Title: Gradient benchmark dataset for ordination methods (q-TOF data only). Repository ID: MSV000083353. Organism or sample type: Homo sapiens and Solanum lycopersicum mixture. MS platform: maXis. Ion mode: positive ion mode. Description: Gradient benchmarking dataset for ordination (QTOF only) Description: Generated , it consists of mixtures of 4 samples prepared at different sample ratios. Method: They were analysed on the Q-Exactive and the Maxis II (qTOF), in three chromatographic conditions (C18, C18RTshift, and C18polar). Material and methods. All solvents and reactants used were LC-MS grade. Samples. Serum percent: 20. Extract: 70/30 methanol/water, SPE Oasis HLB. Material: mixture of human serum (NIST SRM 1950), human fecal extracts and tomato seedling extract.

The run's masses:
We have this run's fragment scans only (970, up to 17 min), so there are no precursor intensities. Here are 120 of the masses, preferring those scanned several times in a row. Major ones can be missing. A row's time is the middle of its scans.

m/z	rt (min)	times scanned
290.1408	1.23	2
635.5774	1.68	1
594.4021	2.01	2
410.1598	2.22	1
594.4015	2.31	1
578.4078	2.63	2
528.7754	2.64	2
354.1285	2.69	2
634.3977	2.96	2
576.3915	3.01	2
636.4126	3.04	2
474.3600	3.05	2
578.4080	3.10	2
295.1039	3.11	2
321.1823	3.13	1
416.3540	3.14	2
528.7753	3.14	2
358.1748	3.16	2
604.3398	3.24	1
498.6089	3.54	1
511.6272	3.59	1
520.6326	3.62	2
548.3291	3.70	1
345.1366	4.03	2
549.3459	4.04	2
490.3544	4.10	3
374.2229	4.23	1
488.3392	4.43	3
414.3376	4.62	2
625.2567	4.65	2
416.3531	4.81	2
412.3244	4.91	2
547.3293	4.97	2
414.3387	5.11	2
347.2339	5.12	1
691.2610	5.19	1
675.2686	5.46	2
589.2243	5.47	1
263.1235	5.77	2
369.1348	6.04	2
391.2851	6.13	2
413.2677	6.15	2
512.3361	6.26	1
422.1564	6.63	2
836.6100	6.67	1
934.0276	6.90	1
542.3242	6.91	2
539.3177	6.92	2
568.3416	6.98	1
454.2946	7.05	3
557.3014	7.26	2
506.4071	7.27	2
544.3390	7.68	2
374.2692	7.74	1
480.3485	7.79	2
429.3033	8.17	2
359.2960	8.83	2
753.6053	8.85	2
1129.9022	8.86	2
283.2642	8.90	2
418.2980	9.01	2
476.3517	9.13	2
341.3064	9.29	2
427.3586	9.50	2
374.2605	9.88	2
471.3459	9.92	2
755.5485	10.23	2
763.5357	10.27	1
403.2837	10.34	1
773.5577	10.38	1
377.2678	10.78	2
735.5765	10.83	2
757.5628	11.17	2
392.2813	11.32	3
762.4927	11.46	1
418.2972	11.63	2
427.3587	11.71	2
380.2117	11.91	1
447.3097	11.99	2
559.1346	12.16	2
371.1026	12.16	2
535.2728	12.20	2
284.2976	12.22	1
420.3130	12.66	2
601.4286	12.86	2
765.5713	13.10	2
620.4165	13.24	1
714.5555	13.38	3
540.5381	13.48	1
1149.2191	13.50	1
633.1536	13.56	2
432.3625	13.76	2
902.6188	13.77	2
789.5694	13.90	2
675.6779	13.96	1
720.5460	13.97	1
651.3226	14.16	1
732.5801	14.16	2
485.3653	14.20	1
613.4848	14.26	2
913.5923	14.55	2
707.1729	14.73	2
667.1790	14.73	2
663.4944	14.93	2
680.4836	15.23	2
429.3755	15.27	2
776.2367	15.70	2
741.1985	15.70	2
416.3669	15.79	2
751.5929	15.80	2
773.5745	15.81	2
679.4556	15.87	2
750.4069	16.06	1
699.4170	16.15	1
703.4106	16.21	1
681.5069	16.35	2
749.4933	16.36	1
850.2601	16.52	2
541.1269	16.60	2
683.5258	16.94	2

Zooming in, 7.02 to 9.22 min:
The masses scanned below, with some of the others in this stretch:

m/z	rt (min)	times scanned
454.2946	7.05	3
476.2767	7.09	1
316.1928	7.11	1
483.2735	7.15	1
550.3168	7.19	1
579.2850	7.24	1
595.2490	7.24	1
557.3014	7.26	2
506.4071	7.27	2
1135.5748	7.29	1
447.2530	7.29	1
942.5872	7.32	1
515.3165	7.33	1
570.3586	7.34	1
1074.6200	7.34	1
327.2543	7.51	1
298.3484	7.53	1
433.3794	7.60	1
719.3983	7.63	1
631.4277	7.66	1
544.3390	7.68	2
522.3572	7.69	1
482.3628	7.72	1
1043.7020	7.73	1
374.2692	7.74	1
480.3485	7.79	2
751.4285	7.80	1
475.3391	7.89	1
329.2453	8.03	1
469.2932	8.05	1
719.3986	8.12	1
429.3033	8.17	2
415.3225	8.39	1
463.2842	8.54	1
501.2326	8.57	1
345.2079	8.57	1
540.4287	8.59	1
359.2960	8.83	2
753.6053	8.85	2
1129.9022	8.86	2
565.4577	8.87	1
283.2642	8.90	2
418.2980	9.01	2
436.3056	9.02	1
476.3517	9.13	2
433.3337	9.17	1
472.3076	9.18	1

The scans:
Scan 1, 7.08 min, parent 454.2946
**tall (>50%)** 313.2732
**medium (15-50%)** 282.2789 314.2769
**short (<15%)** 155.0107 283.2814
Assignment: Lipid: LPE 16:0 (C21H44NO7P, [M+H]+).
Peak formulas, by exact mass: 313.2732 C19H37O3+; 282.2789 C18H36NO+; 155.0107 C3H8O5P+

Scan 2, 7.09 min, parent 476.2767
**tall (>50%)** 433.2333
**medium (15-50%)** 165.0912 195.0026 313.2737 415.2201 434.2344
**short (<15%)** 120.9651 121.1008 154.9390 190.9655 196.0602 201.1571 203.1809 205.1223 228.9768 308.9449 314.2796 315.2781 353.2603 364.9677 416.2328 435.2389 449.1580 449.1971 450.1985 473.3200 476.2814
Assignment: Comes out with scan 1, and together they fit one molecule, C21H44NO7P, as [M+H]+ there and [M+Na]+ here. A weak lead: LPE 16:0, C21H44NO7P, [M+Na]+. (p = 0.56).
Peak formulas, by exact mass: 433.2333 C19H39NaO7P+ loss of C2H5N; 415.2201 C19H37NaO6P+ loss of C2H7NO; 313.2737 C19H37O3+; 196.0602 C9H10NO4+; 195.0026 C3H9NaO6P+; 165.0912 C10H13O2+

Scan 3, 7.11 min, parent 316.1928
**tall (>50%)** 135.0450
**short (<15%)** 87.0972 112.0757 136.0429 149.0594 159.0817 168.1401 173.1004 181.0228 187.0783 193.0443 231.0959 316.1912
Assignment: Likely formula C19H25NO3 ([M+H]+, ion C19H26NO3+). A better scan would help confirm this. (p = 0.78).
Peak formulas, by exact mass: 316.1912 precursor; 135.0450 C8H7O2+; 112.0757 C6H10NO+

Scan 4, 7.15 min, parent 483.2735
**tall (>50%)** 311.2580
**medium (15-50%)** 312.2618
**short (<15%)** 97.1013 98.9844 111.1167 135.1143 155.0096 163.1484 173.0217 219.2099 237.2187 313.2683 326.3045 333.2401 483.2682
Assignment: Probably LPG 16:1, C22H43O9P, as [M+H]+. This ion alone may not settle the call. (p = 0.81).
Peak formulas, by exact mass: 483.2682 precursor; 311.2580 C19H35O3+; 219.2099 C16H27+; 155.0096 C3H8O5P+; 111.1167 C8H15+; 98.9844 H4O4P+; 97.1013 C7H13+

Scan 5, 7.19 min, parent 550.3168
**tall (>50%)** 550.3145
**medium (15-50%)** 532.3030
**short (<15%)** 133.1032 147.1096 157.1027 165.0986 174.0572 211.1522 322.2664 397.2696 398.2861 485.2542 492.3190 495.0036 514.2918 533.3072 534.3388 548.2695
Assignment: Likely formula C31H45NO6 ([M+Na]+, ion C31H45NNaO6+). (p = 0.91). Likely class: Steroids and steroid derivatives. A better scan would help confirm this.
Chance of each structure for C31H45NO6 [M+Na]+: 0.13 CC(CCC(=O)Nc1ccc(O)c(C(=O)O)c1)C1CCC2C3CCC4CC(O)CCC4(C)C3CC(O)C12C (in silico); 0.04 CC(CCC(=O)Nc1ccc(O)c(C(=O)O)c1)C1CCC2C3C(O)CC4CC(O)CCC4(C)C3CCC12C; 0.83 none of these
Peak formulas, by exact mass: 550.3145 precursor; 532.3030 C31H43NNaO5+ loss of H2O; 397.2696 C24H38NaO3+

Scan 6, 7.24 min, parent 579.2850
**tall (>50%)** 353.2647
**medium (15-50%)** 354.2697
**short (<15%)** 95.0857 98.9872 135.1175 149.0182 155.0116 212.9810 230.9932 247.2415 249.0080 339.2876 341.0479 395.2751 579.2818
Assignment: A weak lead: SQMG 16:0, C25H48O11S, [M+Na]+. (p = 0.58).
Peak formulas, by exact mass: 579.2818 precursor; 395.2751 C21H40NaO5+; 353.2647 C19H38NaO4+; 339.2876 C19H40NaO3+; 249.0080 C8H9O7S+; 247.2415 C18H31+

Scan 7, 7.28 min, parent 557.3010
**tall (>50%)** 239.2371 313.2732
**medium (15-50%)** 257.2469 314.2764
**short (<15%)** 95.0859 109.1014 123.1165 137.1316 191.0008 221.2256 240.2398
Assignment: Elutes with scan 6, and the two masses fit one molecule, C25H48O11S, as [M+Na]+ there and [M+H]+ here. A weak lead: SQMG 16:0, C25H48O11S, [M+H]+. (p = 0.66).
Peak formulas, by exact mass: 313.2732 C19H37O3+; 257.2469 C16H33O2+; 239.2371 C16H31O+; 221.2256 C16H29+; 191.0008 C6H7O5S+; 123.1165 C9H15+; 109.1014 C8H13+; 95.0859 C7H11+

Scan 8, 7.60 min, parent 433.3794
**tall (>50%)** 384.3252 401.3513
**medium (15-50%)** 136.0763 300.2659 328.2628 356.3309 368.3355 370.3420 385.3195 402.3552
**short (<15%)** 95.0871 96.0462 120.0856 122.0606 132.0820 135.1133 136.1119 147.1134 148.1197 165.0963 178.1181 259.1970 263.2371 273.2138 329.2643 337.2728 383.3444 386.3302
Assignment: Best ion formula, uncertain: C27H49N2O2+. A better scan would help confirm this. (p = 0.66).
Peak formulas, by exact mass: 401.3513 C26H45N2O+ loss of CH4O; 385.3195 C25H41N2O+; 384.3252 C26H42NO+; 383.3444 C26H43N2+; 356.3309 C25H42N+ loss of C2H7NO2; 263.2371 C18H31O+; 147.1134 C6H15N2O2+; 136.1119 C9H14N+; 136.0763 C8H10NO+; 135.1133 C5H15N2O2+; 122.0606 C7H8NO+

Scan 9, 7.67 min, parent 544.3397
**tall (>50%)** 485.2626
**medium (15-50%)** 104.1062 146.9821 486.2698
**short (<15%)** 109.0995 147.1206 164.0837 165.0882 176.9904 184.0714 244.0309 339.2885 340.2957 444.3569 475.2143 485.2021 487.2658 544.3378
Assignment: Likely formula C26H52NO7P ([M+Na]+, ion C26H52NNaO7P+). (p = 0.95). Likely class: Glycerophospholipids.
Peak formulas, by exact mass: 544.3378 precursor; 485.2626 C23H43NaO7P+ loss of C3H9N; 444.3569 C23H52NNaO3P+ loss of C3O4; 165.0882 C8H14NaO2+; 146.9821 C2H5NaO4P+; 104.1062 C5H14NO+

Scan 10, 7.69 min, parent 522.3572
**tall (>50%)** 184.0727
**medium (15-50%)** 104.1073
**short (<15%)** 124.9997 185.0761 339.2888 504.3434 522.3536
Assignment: Elutes with scan 9, and together they fit one molecule, C26H52NO7P, as [M+Na]+ there and [M+H]+ here. lysophosphatidylcholine; LPC 18:1; C26H52NO7P; [M+H]+.
Peak formulas, by exact mass: 522.3536 precursor; 184.0727 C5H15NO4P+; 124.9997 C2H6O4P+; 104.1073 C5H14NO+

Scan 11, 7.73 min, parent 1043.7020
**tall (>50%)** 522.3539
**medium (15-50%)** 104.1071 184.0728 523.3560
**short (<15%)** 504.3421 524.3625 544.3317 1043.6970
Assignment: Comes out with scan 10, and the two masses fit one molecule, C26H52NO7P, as [M+H]+ there and [2M+H]+ here. The ion is then C52H105N2O14P2+.

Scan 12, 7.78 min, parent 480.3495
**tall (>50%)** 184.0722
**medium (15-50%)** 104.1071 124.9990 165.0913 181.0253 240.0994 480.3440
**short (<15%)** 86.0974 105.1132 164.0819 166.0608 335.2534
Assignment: Likely formula C24H50NO6P ([M+H]+, ion C24H51NO6P+). (p = 0.97). Likely class: Glycerophospholipids.
Peak formulas, by exact mass: 480.3440 precursor; 240.0994 C8H19NO5P+; 181.0253 C5H10O5P+; 165.0913 C10H13O2+; 124.9990 C2H6O4P+; 104.1071 C5H14NO+; 86.0974 C5H12N+

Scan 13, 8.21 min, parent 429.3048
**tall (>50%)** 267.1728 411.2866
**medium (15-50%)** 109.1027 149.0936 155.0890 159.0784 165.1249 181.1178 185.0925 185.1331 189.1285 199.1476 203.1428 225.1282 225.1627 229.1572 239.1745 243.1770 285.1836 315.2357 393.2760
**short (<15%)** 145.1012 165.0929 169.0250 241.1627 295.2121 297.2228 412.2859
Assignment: Small ions: 145.1012 C11H13+.

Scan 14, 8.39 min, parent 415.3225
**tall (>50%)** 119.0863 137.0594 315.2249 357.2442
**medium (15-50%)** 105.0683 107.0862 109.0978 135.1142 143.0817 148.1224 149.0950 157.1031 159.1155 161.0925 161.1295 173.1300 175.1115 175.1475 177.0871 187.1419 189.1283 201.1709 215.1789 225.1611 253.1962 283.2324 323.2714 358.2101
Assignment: Ion formula C27H43O3+; adduct and structure open.

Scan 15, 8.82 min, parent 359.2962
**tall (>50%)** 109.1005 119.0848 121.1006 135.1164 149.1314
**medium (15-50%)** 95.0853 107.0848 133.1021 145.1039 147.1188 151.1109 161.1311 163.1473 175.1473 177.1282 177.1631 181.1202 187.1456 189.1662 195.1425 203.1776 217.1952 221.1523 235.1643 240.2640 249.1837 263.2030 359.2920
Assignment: Tentatively Lithocholic acid, CC(CCC(=O)O)C1CCC2C3CCC4CC(O)CCC4(C)C3CCC12C (C24H40O3, [M+H-H2O]+). (p = 0.58). Likely class: Steroids and steroid derivatives.
Chance of each structure for C24H40O3 [M+H-H2O]+: 0.58 Lithocholic acid, CC(CCC(=O)O)C1CCC2C3CCC4CC(O)CCC4(C)C3CCC12C; 0.04 CC(CCC(=O)O)C1CCC2C3CCC4CCCC(O)C4(C)C3CCC12C; 0.03 7alpha-Hydroxy-5beta-cholan-24-oic Acid, CC(CCC(=O)O)C1CCC2C3C(O)CC4CCCCC4(C)C3CCC12C; 0.35 none of these
Peak formulas, by exact mass: 359.2920 precursor; 249.1837 C16H25O2+; 217.1952 C16H25+; 177.1631 C13H21+; 177.1282 C12H17O+; 175.1473 C13H19+; 163.1473 C12H19+; 151.1109 C10H15O+; 135.1164 C10H15+; 133.1021 C10H13+; 121.1006 C9H13+; 119.0848 C9H11+; 109.1005 C8H13+; 107.0848 C8H11+; 95.0853 C7H11+

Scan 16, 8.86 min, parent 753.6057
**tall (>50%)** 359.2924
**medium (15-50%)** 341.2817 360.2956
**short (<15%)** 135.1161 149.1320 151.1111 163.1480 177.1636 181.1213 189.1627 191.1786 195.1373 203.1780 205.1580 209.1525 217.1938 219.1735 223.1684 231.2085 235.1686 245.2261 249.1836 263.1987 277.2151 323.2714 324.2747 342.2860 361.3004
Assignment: Elutes with scan 15, and together they fit one molecule, C24H40O3, as [M+H-H2O]+ there and [2M+H]+ here. That would make the ion C48H81O6+.

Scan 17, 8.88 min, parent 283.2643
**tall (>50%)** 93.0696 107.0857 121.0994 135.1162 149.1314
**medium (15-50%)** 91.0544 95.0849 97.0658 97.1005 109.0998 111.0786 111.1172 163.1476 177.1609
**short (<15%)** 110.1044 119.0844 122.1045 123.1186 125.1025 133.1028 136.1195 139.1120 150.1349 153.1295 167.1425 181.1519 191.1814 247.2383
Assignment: Likely formula C18H34O2 ([M+H]+, ion C18H35O2+). (p = 0.86). Likely class: Fatty Acyls.
Peak formulas, by exact mass: 167.1425 C11H19O+; 139.1120 C9H15O+; 135.1162 C10H15+; 111.1172 C8H15+; 107.0857 C8H11+; 97.1005 C7H13+; 97.0658 C6H9O+; 95.0849 C7H11+; 93.0696 C7H9+; 91.0544 C7H7+

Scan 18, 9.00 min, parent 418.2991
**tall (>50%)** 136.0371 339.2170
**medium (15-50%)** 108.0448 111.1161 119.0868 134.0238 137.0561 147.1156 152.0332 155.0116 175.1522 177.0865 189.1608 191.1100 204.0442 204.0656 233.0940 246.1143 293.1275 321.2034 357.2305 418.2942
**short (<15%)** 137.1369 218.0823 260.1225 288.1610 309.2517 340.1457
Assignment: Ion formula C25H40NO4+; adduct and structure open. A better scan would help confirm this.

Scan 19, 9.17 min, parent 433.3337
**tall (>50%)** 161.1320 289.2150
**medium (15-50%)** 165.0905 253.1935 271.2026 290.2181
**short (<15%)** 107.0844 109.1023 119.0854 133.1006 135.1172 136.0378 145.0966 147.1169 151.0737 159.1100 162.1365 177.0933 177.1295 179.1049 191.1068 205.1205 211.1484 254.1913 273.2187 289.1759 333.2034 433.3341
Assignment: [M+H]+ of C27H44O4; probably Chlorogenin, CC1CCC2(OC1)OC1CC3C4CC(O)C5CC(O)CCC5(C)C4CCC3(C)C1C2C or a near isomer. (p = 0.84). Likely class: Prenol lipids.
Peak formulas, by exact mass: 433.3341 precursor; 289.2150 C19H29O2+; 211.1484 C16H19+; 191.1068 C12H15O2+; 165.0905 C10H13O2+; 161.1320 C12H17+; 147.1169 C11H15+; 135.1172 C10H15+; 133.1006 C10H13+; 119.0854 C9H11+

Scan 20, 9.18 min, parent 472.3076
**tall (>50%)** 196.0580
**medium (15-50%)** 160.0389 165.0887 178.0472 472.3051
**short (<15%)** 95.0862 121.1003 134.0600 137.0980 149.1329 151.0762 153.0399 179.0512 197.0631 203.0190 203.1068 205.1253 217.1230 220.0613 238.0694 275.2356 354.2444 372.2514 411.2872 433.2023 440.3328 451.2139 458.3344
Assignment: Best ion formula, uncertain: C28H42NO5+. A better scan would help confirm this. Much of the strong signal is not assigned to this ion.

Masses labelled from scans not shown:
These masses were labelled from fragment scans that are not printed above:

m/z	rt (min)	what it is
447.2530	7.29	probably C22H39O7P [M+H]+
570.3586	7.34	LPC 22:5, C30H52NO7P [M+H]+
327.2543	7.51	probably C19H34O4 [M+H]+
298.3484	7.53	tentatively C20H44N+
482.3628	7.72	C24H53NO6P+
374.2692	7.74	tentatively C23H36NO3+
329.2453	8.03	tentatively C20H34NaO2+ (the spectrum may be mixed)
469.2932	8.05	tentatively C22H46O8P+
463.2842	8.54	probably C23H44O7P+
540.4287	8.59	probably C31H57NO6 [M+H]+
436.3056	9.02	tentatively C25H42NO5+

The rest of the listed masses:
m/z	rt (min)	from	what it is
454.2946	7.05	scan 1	LPE 16:0, C21H44NO7P [M+H]+
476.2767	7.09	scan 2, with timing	probably [M+Na]+ of the molecule that gives 454.2946 (LPE 16:0)
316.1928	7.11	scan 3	probably C19H25NO3 [M+H]+
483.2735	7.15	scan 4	likely LPG 16:1, C22H43O9P [M+H]+
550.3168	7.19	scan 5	probably C31H45NO6 [M+Na]+
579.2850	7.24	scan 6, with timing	probably [M+Na]+ of the molecule that gives 557.3014 (tentatively SQMG 16:0)
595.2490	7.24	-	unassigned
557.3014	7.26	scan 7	tentatively SQMG 16:0, C25H48O11S [M+H]+
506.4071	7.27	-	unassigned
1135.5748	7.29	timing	probably [2M+Na]+ of the molecule that gives 557.3014 (tentatively SQMG 16:0)
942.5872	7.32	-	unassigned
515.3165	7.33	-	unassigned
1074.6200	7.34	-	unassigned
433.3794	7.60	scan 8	tentatively C27H49N2O2+
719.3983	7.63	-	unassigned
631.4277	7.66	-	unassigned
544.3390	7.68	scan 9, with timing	probably [M+Na]+ of the molecule that gives 522.3572 (LPC 18:1)
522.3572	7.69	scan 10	LPC 18:1, C26H52NO7P [M+H]+
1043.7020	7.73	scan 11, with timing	probably [2M+H]+ of the molecule that gives 522.3572 (LPC 18:1)
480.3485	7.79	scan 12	probably C24H50NO6P [M+H]+
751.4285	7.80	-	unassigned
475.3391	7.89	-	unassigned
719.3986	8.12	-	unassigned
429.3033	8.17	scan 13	unassigned
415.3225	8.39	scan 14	probably C27H43O3+
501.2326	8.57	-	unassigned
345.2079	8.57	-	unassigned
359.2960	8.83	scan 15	tentatively Lithocholic acid, C24H40O3 [M+H-H2O]+
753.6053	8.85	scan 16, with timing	probably [2M+H]+ of the molecule that gives 359.2960 (tentatively Lithocholic acid)
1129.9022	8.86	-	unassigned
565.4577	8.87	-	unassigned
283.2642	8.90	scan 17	probably C18H34O2 [M+H]+
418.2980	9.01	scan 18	probably C25H40NO4+
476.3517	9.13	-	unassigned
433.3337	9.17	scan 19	likely Chlorogenin or an isomer, C27H44O4 [M+H]+
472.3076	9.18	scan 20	tentatively C28H42NO5+ (the spectrum may be mixed)

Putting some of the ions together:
- At 7.05 min, 2 masses probably come from one molecule, LPE 16:0 (C21H44NO7P): 454.2946 [M+H]+ and 476.2767 [M+Na]+.
- At 7.26 min, 3 masses probably come from one molecule, tentatively SQMG 16:0 (C25H48O11S): 557.3014 [M+H]+, 579.2850 [M+Na]+ and 1135.5748 [2M+Na]+.
- At 7.69 min, 3 masses probably come from one molecule, LPC 18:1 (C26H52NO7P): 522.3572 [M+H]+, 544.3390 [M+Na]+ and 1043.7020 [2M+H]+.
- At 8.83 min, 2 masses probably come from one molecule, tentatively Lithocholic acid (C24H40O3): 359.2960 [M+H-H2O]+ and 753.6053 [2M+H]+.